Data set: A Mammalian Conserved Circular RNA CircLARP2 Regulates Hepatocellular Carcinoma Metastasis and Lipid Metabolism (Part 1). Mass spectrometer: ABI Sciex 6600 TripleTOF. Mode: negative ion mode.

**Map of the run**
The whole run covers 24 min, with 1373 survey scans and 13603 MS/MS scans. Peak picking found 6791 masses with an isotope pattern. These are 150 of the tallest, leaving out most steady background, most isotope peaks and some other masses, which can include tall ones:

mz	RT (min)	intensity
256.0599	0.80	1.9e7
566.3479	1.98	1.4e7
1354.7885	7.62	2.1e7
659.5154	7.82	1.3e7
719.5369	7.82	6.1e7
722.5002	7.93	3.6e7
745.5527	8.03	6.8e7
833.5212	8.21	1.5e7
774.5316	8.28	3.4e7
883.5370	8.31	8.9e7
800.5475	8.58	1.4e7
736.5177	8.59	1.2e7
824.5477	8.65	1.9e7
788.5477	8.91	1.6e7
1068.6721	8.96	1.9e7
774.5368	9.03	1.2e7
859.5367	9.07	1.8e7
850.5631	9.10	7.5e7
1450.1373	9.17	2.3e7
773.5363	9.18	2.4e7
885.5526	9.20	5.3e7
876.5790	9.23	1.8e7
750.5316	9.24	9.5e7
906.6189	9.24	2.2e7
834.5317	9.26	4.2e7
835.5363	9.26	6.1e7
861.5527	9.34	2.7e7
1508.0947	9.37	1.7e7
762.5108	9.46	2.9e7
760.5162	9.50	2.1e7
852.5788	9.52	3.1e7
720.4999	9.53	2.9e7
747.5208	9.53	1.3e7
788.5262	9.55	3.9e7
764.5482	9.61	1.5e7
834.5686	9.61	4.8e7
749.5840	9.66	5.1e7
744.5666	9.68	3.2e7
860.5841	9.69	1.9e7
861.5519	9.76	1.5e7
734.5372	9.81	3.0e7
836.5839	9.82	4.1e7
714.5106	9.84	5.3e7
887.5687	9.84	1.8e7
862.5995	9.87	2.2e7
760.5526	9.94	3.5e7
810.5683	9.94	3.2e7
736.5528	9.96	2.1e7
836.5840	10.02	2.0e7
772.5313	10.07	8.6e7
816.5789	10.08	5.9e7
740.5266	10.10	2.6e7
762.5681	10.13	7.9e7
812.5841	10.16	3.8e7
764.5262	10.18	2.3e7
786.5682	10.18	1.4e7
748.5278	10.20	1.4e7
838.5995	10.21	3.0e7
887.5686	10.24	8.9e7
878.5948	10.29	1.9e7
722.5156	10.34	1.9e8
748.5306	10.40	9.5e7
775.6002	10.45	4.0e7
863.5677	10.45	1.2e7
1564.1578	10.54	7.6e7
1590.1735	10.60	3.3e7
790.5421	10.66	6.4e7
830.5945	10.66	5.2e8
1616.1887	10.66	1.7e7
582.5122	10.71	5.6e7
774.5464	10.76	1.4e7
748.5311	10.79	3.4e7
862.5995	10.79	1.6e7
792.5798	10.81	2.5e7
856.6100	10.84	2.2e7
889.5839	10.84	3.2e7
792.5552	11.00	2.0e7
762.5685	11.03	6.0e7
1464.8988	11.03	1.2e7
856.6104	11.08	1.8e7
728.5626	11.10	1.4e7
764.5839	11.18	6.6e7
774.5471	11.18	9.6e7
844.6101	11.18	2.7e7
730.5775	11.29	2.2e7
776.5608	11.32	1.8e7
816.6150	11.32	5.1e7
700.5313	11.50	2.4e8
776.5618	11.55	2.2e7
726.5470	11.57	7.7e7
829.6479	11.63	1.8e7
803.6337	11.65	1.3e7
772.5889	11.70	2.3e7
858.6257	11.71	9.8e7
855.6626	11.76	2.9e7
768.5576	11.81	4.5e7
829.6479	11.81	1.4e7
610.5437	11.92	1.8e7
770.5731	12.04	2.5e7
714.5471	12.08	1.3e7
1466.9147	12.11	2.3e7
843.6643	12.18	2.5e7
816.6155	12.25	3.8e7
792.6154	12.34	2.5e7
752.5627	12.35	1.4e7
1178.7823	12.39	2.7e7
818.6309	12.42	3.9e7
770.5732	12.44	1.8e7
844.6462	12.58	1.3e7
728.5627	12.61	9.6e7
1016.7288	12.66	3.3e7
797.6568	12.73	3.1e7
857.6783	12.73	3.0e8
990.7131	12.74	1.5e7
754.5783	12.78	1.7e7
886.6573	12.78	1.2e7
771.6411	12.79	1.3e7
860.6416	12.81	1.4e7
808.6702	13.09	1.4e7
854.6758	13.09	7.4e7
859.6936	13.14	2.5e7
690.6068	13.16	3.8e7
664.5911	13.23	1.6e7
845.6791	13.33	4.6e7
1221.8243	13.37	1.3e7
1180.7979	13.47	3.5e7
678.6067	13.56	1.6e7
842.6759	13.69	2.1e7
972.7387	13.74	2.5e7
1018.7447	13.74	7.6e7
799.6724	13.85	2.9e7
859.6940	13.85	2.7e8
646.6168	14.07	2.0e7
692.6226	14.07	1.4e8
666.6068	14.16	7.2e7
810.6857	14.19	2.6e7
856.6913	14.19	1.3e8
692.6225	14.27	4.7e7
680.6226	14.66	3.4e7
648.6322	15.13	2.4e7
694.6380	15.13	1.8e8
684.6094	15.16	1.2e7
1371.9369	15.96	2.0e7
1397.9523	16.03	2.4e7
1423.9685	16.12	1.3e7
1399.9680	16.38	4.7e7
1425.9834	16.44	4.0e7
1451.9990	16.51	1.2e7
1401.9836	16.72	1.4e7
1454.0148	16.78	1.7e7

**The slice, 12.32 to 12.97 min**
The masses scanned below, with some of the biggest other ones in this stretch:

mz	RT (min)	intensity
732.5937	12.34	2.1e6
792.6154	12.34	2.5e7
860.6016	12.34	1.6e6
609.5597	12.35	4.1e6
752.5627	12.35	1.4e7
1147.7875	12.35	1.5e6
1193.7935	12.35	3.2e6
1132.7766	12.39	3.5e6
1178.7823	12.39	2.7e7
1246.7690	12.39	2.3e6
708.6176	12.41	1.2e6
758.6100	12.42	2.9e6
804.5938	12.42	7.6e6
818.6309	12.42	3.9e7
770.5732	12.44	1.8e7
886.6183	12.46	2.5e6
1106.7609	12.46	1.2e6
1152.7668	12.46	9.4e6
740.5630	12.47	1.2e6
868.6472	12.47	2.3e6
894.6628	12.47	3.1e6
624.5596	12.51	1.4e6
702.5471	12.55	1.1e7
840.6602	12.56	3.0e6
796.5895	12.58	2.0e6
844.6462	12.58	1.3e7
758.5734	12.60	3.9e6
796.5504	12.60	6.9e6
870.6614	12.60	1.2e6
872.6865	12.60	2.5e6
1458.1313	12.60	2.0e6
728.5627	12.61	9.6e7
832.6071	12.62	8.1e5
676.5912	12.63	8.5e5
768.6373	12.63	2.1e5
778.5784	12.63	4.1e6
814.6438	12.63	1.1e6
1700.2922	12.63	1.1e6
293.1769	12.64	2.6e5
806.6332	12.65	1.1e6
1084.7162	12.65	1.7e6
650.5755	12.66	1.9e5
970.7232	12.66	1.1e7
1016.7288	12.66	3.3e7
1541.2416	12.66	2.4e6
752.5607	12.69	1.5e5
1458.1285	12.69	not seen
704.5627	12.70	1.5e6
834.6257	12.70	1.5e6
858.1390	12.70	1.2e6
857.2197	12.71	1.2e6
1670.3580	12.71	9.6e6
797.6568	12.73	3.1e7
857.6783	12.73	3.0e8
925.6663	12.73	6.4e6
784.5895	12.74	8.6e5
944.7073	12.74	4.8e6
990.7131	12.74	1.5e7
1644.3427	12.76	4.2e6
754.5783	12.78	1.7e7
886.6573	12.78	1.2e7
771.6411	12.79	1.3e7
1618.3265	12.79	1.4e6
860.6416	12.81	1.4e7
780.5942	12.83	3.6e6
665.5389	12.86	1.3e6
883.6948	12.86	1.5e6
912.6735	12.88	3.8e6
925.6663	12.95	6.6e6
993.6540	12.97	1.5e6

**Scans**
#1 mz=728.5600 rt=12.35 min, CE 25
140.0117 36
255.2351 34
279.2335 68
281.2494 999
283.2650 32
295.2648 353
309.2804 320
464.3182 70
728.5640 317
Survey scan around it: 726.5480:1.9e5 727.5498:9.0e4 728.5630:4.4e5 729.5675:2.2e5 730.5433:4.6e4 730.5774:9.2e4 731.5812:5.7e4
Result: Lipid PE O-36:2 (C41H80NO7P, [M-H]-); chains and positions are not fixed.
Fragment ions:
  279.2335 C18H31O2-
  281.2494 C18H33O2-
  295.2648 C19H35O2-
  309.2804 C20H37O2-
  728.5640 C41H79NO7P- precursor

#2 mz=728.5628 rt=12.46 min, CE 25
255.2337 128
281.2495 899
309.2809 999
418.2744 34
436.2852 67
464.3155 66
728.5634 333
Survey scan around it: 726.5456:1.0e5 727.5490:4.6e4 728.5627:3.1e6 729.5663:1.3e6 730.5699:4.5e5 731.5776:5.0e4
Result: Ion formula C41H79NO7P-; adduct and structure open.
Fragment ions:
  255.2337 C16H31O2-
  281.2495 C18H33O2-
  309.2809 C20H37O2-
  436.2852 C21H43NO6P-
  464.3155 C23H47NO6P-
  728.5634 C41H79NO7P- precursor

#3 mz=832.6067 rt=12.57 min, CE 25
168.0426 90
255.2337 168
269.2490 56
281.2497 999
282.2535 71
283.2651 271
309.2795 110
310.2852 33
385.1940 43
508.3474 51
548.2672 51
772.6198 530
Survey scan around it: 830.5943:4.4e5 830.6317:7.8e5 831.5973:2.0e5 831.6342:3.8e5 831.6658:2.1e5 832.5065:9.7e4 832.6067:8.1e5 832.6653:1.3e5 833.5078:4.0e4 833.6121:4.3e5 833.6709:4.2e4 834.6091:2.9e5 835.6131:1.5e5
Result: Ion formula C45H87NO10P-; adduct and structure open. Likely class: Glycerophospholipids.
Fragment ions:
  168.0426 C4H11NO4P-
  255.2337 C16H31O2-
  269.2490 C17H33O2-
  281.2497 C18H33O2-
  283.2651 C18H35O2-
  385.1940 C23H30O3P-

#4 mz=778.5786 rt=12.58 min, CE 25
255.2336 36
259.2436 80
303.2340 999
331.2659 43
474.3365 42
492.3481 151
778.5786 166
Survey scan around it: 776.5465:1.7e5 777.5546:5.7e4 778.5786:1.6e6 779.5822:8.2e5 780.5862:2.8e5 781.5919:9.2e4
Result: C45H81NO7P-; most likely C45H82NO7P as [M-H]-. No structure assigned.
Fragment ions:
  259.2436 C19H31-
  303.2340 C20H31O2-
  331.2659 C22H35O2-
  474.3365 C25H49NO5P-
  492.3481 C25H51NO6P-
  778.5786 C45H81NO7P- precursor

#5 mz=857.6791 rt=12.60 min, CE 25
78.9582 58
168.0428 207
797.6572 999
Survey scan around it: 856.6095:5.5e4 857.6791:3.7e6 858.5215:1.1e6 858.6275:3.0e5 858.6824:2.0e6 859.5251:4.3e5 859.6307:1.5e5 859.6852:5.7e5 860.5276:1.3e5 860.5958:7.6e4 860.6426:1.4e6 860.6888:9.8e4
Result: Level 3: SM 42:2;O2 | C47H93N2O6P | [M+HCOO]-. Sum composition; the individual chains are not resolved.
Fragment ions:
  168.0428 C4H11NO4P-
  797.6572 C46H90N2O6P- (loss of C2H4O2)

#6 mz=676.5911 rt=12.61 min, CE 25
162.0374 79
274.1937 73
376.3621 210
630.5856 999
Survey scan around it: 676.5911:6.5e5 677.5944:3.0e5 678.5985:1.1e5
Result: Ion formula C42H78NO5-; adduct and structure open.
Fragment ions:
  630.5856 C41H76NO3- (loss of CH2O2)

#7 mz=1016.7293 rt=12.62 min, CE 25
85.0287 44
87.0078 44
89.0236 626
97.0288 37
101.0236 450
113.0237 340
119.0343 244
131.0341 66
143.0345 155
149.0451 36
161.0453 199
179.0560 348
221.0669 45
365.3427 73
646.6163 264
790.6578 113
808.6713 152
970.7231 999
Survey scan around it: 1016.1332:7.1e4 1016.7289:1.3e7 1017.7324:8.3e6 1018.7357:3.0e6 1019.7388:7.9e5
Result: Ion formula C55H102NO15-; adduct and structure open.
Fragment ions:
  143.0345 C6H7O4-
  161.0453 C6H9O5-
  179.0560 C6H11O6-
  221.0669 C8H13O7-
  365.3427 C24H45O2-
  646.6163 C42H80NO3-
  790.6578 C48H88NO7-
  808.6713 C48H90NO8-
  970.7231 C54H100NO13- (loss of CH2O2)

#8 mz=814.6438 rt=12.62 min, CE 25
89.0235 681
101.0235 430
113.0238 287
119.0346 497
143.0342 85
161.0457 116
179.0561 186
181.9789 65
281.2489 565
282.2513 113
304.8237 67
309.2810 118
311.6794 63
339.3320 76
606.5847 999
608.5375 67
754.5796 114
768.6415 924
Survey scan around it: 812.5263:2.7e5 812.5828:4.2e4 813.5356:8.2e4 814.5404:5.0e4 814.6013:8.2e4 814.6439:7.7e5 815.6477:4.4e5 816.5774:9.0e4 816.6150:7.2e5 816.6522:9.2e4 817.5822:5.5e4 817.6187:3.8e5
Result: Ion formula C46H88NO10-; adduct and structure open.
Fragment ions:
  113.0238 C5H5O3-
  119.0346 C4H7O4-
  161.0457 C6H9O5-
  179.0561 C6H11O6-
  281.2489 C18H33O2-
  309.2810 C20H37O2-
  606.5847 C39H76NO3-

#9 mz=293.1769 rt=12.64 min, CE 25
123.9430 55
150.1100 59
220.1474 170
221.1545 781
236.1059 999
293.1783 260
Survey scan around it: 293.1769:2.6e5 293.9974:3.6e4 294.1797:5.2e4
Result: C17H25O4-; most likely C17H26O4 as [M-H]-. No structure assigned.
Structure candidates for C17H26O4 [M-H]-, most likely first:
  18% CC(C)(C)C1=CC(O)(CCC(=O)O)C=C(C(C)(C)C)C1=O
  4% CCOC(=O)C1=CC(O)(C(C)(C)C)C(=O)C(C(C)(C)C)=C1
  4% (3,5-ditert-butyl-4-hydroxyphenyl) 3-hydroxypropanoate, CC(C)(C)c1cc(OC(=O)CCO)cc(C(C)(C)C)c1O
  74% none of these
Fragment ions:
  220.1474 C14H20O2-•
  221.1545 C14H21O2- (loss of C3H4O2)
  236.1059 C13H16O4-•
  293.1783 C17H25O4- precursor

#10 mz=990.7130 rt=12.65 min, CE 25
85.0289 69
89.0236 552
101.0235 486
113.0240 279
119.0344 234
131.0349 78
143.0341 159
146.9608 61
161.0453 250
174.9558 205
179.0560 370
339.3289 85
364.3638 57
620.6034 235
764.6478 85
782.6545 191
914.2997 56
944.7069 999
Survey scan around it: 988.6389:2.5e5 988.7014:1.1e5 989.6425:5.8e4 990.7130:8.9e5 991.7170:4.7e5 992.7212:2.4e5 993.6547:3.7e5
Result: Ion formula C53H100NO15-; adduct and structure open.
Fragment ions:
  85.0289 C4H5O2-
  113.0240 C5H5O3-
  119.0344 C4H7O4-
  131.0349 C5H7O4-
  161.0453 C6H9O5-
  179.0560 C6H11O6-
  782.6545 C46H88NO8-
  944.7069 C52H98NO13- (loss of CH2O2)

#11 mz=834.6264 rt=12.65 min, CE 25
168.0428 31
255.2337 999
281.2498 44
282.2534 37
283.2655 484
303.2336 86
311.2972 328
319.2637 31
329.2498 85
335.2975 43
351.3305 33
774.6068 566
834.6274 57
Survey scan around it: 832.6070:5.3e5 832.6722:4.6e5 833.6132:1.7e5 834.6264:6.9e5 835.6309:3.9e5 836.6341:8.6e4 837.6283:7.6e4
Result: Level 3: PC 36:0 | C44H88NO8P | [M+HCOO]-. Sum composition; the individual chains are not resolved.
Fragment ions:
  255.2337 C16H31O2-
  281.2498 C18H33O2-
  283.2655 C18H35O2-
  303.2336 C20H31O2-
  311.2972 C20H39O2-
  329.2498 C22H33O2-
  834.6274 C45H89NO10P- precursor

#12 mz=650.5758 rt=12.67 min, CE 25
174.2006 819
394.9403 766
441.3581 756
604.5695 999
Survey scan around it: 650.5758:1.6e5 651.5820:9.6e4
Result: Tentative composition C40H76NO5-.

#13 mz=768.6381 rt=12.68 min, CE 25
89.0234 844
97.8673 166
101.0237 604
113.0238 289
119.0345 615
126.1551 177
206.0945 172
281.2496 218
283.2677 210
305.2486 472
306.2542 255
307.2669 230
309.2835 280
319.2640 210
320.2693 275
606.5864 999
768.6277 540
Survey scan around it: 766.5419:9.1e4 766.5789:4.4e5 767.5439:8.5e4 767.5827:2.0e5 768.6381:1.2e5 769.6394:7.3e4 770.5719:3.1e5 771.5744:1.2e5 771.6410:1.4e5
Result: Likely the lipid HexCer 39:1;O2 (C45H87NO8, [M-H]-).

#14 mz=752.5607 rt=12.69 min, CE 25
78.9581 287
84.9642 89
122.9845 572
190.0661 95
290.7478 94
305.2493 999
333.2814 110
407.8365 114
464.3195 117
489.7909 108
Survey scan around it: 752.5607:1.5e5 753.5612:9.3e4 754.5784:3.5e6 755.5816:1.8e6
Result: Tentative composition C43H79NO7P-.

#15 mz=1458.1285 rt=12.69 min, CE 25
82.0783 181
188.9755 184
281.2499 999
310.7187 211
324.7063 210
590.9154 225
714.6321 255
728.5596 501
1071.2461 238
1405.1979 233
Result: Ion formula C82H159N2O14P2-; adduct and structure open. This ion alone may not settle the call. Much of the strong signal is not assigned to this ion.

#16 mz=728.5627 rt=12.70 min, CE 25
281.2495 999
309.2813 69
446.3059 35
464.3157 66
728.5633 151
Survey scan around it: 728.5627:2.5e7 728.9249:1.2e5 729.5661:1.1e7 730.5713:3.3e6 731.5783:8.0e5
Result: Ion formula C41H79NO7P-; adduct and structure open.
Fragment ions:
  281.2495 C18H33O2-
  309.2813 C20H37O2-
  464.3157 C23H47NO6P-
  728.5633 C41H79NO7P- precursor

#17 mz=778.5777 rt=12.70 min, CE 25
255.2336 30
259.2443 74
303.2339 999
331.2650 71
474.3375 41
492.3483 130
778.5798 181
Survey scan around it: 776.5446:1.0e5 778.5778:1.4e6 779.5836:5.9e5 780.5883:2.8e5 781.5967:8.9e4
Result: C45H81NO7P-; most likely C45H82NO7P as [M-H]-. No structure assigned.
Fragment ions:
  259.2443 C19H31-
  303.2339 C20H31O2-
  331.2650 C22H35O2-
  474.3375 C25H49NO5P-
  492.3483 C25H51NO6P-
  778.5798 C45H81NO7P- precursor

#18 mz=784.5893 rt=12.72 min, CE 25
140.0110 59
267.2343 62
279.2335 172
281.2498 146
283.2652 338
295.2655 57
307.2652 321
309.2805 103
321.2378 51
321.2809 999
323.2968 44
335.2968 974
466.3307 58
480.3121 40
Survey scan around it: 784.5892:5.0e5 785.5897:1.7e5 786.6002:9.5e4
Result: Fragments are those of a phosphatidylethanolamine. Mass fits PE 18:0_21:2, C44H84NO8P, as [M-H]-. Chain lengths come from the fragments; sn-positions and double-bond positions are open.
Fragment ions:
  267.2343 C17H31O2-
  279.2335 C18H31O2-
  281.2498 C18H33O2-
  283.2652 C18H35O2-
  295.2655 C19H35O2-
  307.2652 C20H35O2-
  309.2805 C20H37O2-
  321.2809 C21H37O2-
  323.2968 C21H39O2-
  335.2968 C22H39O2-
  466.3307 C23H49NO6P-

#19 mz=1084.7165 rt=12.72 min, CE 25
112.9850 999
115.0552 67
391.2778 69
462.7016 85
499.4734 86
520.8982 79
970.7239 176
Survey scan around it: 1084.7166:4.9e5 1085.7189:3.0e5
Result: Comes out with scan 7, and together they fit one molecule, C54H101NO13, as [M+HCOO]- there and [M+HCOO+HCOONa]- here. From this scan alone: Lipid Hex2Cer 42:2;O2 (C54H101NO13, [M+CF3COO]-); chains and positions are not fixed. This ion alone may not settle the call.
Fragment ions:
  112.9850 C2F3O2-
  115.0552 C9H7-
  499.4734 C31H63O4-

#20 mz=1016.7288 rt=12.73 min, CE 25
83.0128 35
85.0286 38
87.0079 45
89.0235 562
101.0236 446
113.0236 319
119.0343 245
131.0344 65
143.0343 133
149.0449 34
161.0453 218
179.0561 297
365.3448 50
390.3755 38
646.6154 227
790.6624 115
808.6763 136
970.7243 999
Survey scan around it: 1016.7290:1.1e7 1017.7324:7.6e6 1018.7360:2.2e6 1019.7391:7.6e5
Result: Elutes with scan 19, and together they fit one molecule, C54H101NO13, as [M+CF3COO]- there and [M+HCOO]- here. That would make the ion C55H102NO15-.

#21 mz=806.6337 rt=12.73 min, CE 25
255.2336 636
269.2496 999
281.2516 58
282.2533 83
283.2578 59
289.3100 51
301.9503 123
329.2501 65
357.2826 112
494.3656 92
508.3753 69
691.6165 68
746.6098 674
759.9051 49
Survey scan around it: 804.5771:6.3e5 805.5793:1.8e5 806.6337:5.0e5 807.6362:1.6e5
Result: Tentatively the lipid PC O-35:0 (C43H88NO7P, [M+HCOO]-).
Fragment ions:
  255.2336 C16H31O2-
  269.2496 C17H33O2-
  329.2501 C22H33O2-
  746.6098 C42H85NO7P- (loss of C2H4O2)

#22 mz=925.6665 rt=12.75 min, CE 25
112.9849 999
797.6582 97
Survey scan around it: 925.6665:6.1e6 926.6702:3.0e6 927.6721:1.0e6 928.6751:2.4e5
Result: Elutes with scan 5, and together they fit one molecule, C47H93N2O6P, as [M+HCOO]- there and [M+HCOO+HCOONa]- here. That would make the ion C49H95N2NaO10P-.

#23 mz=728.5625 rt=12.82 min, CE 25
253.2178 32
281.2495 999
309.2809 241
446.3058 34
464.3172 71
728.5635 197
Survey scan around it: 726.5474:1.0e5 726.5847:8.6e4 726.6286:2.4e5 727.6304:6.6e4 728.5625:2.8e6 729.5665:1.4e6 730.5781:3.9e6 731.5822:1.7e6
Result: Ion formula C41H79NO7P-; adduct and structure open. Likely class: Glycerophospholipids.
Fragment ions:
  281.2495 C18H33O2-
  309.2809 C20H37O2-
  464.3172 C23H47NO6P-
  728.5635 C41H79NO7P- precursor

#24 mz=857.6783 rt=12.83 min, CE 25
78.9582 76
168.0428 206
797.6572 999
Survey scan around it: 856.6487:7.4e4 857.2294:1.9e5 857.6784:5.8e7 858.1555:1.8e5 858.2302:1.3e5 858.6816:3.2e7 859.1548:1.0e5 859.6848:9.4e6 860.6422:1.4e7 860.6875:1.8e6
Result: Lipid SM 42:2;O2 (C47H93N2O6P, [M+HCOO]-); chains and positions are not fixed.
Fragment ions:
  168.0428 C4H11NO4P-
  797.6572 C46H90N2O6P- (loss of C2H4O2)

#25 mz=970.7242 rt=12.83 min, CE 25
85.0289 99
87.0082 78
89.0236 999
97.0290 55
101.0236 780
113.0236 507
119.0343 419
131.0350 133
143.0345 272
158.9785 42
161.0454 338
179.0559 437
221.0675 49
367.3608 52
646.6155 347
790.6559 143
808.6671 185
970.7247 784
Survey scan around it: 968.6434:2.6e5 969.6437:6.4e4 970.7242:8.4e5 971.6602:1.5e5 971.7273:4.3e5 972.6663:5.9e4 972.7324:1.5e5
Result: Comes out with scan 19, and the two masses fit one molecule, C54H101NO13, as [M+CF3COO]- there and [M-H]- here. That would make the ion C54H100NO13-.

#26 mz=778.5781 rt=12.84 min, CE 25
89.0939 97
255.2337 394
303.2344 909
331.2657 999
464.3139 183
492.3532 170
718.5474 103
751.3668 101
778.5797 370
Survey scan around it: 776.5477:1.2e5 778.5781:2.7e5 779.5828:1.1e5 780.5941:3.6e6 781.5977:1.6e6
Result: C45H81NO7P-; most likely C45H82NO7P as [M-H]-. No structure assigned. This scan alone may not settle the call.
Fragment ions:
  255.2337 C16H31O2-
  303.2344 C20H31O2-
  331.2657 C22H35O2-
  778.5797 C45H81NO7P- precursor

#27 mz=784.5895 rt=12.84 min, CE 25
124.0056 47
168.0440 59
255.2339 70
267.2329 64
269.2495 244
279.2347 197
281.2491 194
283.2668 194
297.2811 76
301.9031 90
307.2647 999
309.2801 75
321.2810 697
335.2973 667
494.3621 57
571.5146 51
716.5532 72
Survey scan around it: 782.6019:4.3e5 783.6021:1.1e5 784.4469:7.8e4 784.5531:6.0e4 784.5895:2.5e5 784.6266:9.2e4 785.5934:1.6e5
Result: Tentative composition C44H83NO8P-.
Fragment ions:
  168.0440 C4H11NO4P-
  255.2339 C16H31O2-
  267.2329 C17H31O2-
  269.2495 C17H33O2-
  279.2347 C18H31O2-
  281.2491 C18H33O2-
  297.2811 C19H37O2-
  307.2647 C20H35O2-
  309.2801 C20H37O2-
  321.2810 C21H37O2-
  335.2973 C22H39O2-
  494.3621 C25H53NO6P-

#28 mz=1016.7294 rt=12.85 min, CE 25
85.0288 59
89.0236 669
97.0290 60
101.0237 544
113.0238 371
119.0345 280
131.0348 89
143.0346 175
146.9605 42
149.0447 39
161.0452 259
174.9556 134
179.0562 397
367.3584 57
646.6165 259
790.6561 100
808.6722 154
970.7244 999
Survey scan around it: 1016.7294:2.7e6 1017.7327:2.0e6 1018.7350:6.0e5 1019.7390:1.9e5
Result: Elutes with scan 19, and together they fit one molecule, C54H101NO13, as [M+CF3COO]- there and [M+HCOO]- here. So this ion is probably C55H102NO15-.
Fragment ions:
  85.0288 C4H5O2-
  97.0290 C5H5O2-
  113.0238 C5H5O3-
  119.0345 C4H7O4-
  131.0348 C5H7O4-
  143.0346 C6H7O4-
  161.0452 C6H9O5-
  179.0562 C6H11O6-
  367.3584 C24H47O2-
  646.6165 C42H80NO3-
  970.7244 C54H100NO13- (loss of CH2O2)

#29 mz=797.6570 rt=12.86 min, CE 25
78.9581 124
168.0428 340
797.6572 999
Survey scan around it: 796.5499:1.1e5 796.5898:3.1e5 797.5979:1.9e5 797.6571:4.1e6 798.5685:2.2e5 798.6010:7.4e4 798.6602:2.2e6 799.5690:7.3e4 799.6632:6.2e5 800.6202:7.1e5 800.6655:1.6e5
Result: This mass peaks at the same time as that of scan 5, whose fragments include this mass, so it may be a piece formed before the scan. Without that clue: C46H90N2O6P-; most likely C46H91N2O6P as [M-H]-. No structure assigned. Likely class: Sphingolipids.
Fragment ions:
  168.0428 C4H11NO4P-
  797.6572 C46H90N2O6P- precursor

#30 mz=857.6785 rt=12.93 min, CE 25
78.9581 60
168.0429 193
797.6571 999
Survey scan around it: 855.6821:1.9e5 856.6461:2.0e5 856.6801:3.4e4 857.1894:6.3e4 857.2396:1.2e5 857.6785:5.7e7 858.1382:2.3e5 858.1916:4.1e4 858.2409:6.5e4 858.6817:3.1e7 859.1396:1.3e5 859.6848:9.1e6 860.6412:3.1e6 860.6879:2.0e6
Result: Lipid SM 42:2;O2 (C47H93N2O6P, [M+HCOO]-); chains and positions are not fixed.
Fragment ions:
  168.0429 C4H11NO4P-
  797.6571 C46H90N2O6P- (loss of C2H4O2)

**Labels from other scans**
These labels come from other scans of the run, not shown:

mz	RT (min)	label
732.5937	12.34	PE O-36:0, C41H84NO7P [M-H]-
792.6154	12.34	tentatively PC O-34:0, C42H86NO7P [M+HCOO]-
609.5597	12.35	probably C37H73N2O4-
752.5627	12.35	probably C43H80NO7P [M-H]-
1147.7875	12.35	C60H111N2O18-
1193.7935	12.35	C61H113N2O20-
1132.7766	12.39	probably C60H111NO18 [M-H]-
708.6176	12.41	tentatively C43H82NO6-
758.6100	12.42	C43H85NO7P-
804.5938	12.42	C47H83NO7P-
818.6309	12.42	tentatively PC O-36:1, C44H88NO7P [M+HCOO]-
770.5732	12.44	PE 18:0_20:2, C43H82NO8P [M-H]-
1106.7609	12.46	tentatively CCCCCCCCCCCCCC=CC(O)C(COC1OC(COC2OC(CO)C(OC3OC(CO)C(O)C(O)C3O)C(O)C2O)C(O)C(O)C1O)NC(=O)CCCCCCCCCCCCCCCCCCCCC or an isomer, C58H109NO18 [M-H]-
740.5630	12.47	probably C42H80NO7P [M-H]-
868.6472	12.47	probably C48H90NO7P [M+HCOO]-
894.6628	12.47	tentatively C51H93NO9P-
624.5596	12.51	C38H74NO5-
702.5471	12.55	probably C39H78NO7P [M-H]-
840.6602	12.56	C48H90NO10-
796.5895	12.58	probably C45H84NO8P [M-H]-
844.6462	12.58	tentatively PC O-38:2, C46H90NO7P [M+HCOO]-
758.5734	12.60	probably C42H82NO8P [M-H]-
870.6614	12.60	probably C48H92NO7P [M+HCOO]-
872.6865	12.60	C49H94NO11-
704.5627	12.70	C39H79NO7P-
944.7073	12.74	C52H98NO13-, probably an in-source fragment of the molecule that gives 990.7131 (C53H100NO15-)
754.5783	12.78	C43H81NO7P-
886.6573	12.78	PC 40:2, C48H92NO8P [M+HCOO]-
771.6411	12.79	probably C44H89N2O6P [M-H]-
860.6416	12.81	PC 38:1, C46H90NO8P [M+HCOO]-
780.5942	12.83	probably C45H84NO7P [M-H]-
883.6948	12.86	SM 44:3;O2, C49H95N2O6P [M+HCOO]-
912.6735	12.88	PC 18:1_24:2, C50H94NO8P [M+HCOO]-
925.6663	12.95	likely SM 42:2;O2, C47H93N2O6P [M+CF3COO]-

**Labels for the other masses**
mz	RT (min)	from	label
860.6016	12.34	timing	probably [M+HCOO+HCOONa]- of the molecule that gives 792.6154 (tentatively PC O-34:0)
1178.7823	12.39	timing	probably [M+HCOO]- of the molecule that gives 1132.7766 (C60H111NO18)
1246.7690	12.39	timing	probably [M+CF3COO]- of the molecule that gives 1132.7766 (C60H111NO18)
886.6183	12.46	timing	probably [M+HCOO+HCOONa]- of the molecule that gives 818.6309 (tentatively PC O-36:1)
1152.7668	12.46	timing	probably [M+HCOO]- of the molecule that gives 1106.7609 (C58H109NO18)
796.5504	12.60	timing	probably [M-H+HCOONa]- of the molecule that gives 728.5627 (PE O-36:2)
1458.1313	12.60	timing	probably [2M-H]- of the molecule that gives 728.5627 (PE O-36:2)
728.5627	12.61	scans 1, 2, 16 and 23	PE O-36:2, C41H80NO7P [M-H]-
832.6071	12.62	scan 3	C45H87NO10P-
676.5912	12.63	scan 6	C42H78NO5-
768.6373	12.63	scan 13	likely HexCer 39:1;O2, C45H87NO8 [M-H]-
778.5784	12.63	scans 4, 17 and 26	probably C45H82NO7P [M-H]-
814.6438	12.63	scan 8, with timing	probably [M+HCOO]- of the molecule that gives 768.6373 (likely HexCer 39:1;O2)
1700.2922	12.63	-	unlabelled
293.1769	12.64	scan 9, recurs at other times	probably C17H26O4 [M-H]- (perhaps background, or a peak's tail)
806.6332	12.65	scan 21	tentatively PC O-35:0, C43H88NO7P [M+HCOO]-
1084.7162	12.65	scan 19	likely Hex2Cer 42:2;O2, C54H101NO13 [M+CF3COO]-
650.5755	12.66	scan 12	tentatively C40H76NO5-
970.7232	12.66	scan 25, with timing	probably [M-H]- of the molecule that gives 1084.7162 (likely Hex2Cer 42:2;O2)
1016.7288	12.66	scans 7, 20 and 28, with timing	probably [M+HCOO]- of the molecule that gives 1084.7162 (likely Hex2Cer 42:2;O2)
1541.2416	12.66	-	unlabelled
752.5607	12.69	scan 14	tentatively C43H79NO7P-
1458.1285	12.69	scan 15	probably C82H159N2O14P2- (the spectrum may be mixed) (not in the survey scan, so doubtful)
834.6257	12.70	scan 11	PC 36:0, C44H88NO8P [M+HCOO]-
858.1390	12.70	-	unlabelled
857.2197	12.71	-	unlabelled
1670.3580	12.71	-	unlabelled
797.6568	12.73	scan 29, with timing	C46H90N2O6P-, probably an in-source fragment of the molecule that gives 857.6783 (SM 42:2;O2)
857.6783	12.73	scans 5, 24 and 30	SM 42:2;O2, C47H93N2O6P [M+HCOO]-
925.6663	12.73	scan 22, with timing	probably [M+HCOO+HCOONa]- of the molecule that gives 857.6783 (SM 42:2;O2)
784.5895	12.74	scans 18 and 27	PE 18:0_21:2, C44H84NO8P [M-H]-
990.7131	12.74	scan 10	C53H100NO15-
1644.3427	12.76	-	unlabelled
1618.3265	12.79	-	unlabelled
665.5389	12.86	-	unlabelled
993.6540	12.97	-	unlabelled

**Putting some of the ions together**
- At 12.34 min, 2 masses probably come from one molecule, tentatively PC O-34:0 (C42H86NO7P): 792.6154 [M+HCOO]- and 860.6016 [M+HCOO+HCOONa]-.
- At 12.39 min, 3 masses probably come from one molecule, C60H111NO18: 1132.7766 [M-H]-, 1178.7823 [M+HCOO]- and 1246.7690 [M+CF3COO]-.
- At 12.42 min, 2 masses probably come from one molecule, tentatively PC O-36:1 (C44H88NO7P): 818.6309 [M+HCOO]- and 886.6183 [M+HCOO+HCOONa]-.
- At 12.46 min, 2 masses probably come from one molecule, tentatively CCCCCCCCCCCCCC=CC(O)C(COC1OC(COC2OC(CO)C(OC3OC(CO)C(O)C(O)C3O)C(O)C2O)C(O)C(O)C1O)NC(=O)CCCCCCCCCCCCCCCCCCCCC or an isomer (C58H109NO18): 1106.7609 [M-H]- and 1152.7668 [M+HCOO]-.
- At 12.61 min, 3 masses probably come from one molecule, PE O-36:2 (C41H80NO7P): 728.5627 [M-H]-, 796.5504 [M-H+HCOONa]- and 1458.1313 [2M-H]-.
- At 12.63 min, 2 masses probably come from one molecule, likely HexCer 39:1;O2 (C45H87NO8): 768.6373 [M-H]- and 814.6438 [M+HCOO]-.
- At 12.65 min, 3 masses probably come from one molecule, likely Hex2Cer 42:2;O2 (C54H101NO13): 1084.7162 [M+CF3COO]-, 970.7232 [M-H]- and 1016.7288 [M+HCOO]-.
- At 12.73 min, 3 masses probably come from one molecule, SM 42:2;O2 (C47H93N2O6P): 857.6783 [M+HCOO]-, 925.6663 [M+HCOO+HCOONa]- and 797.6568 fragment.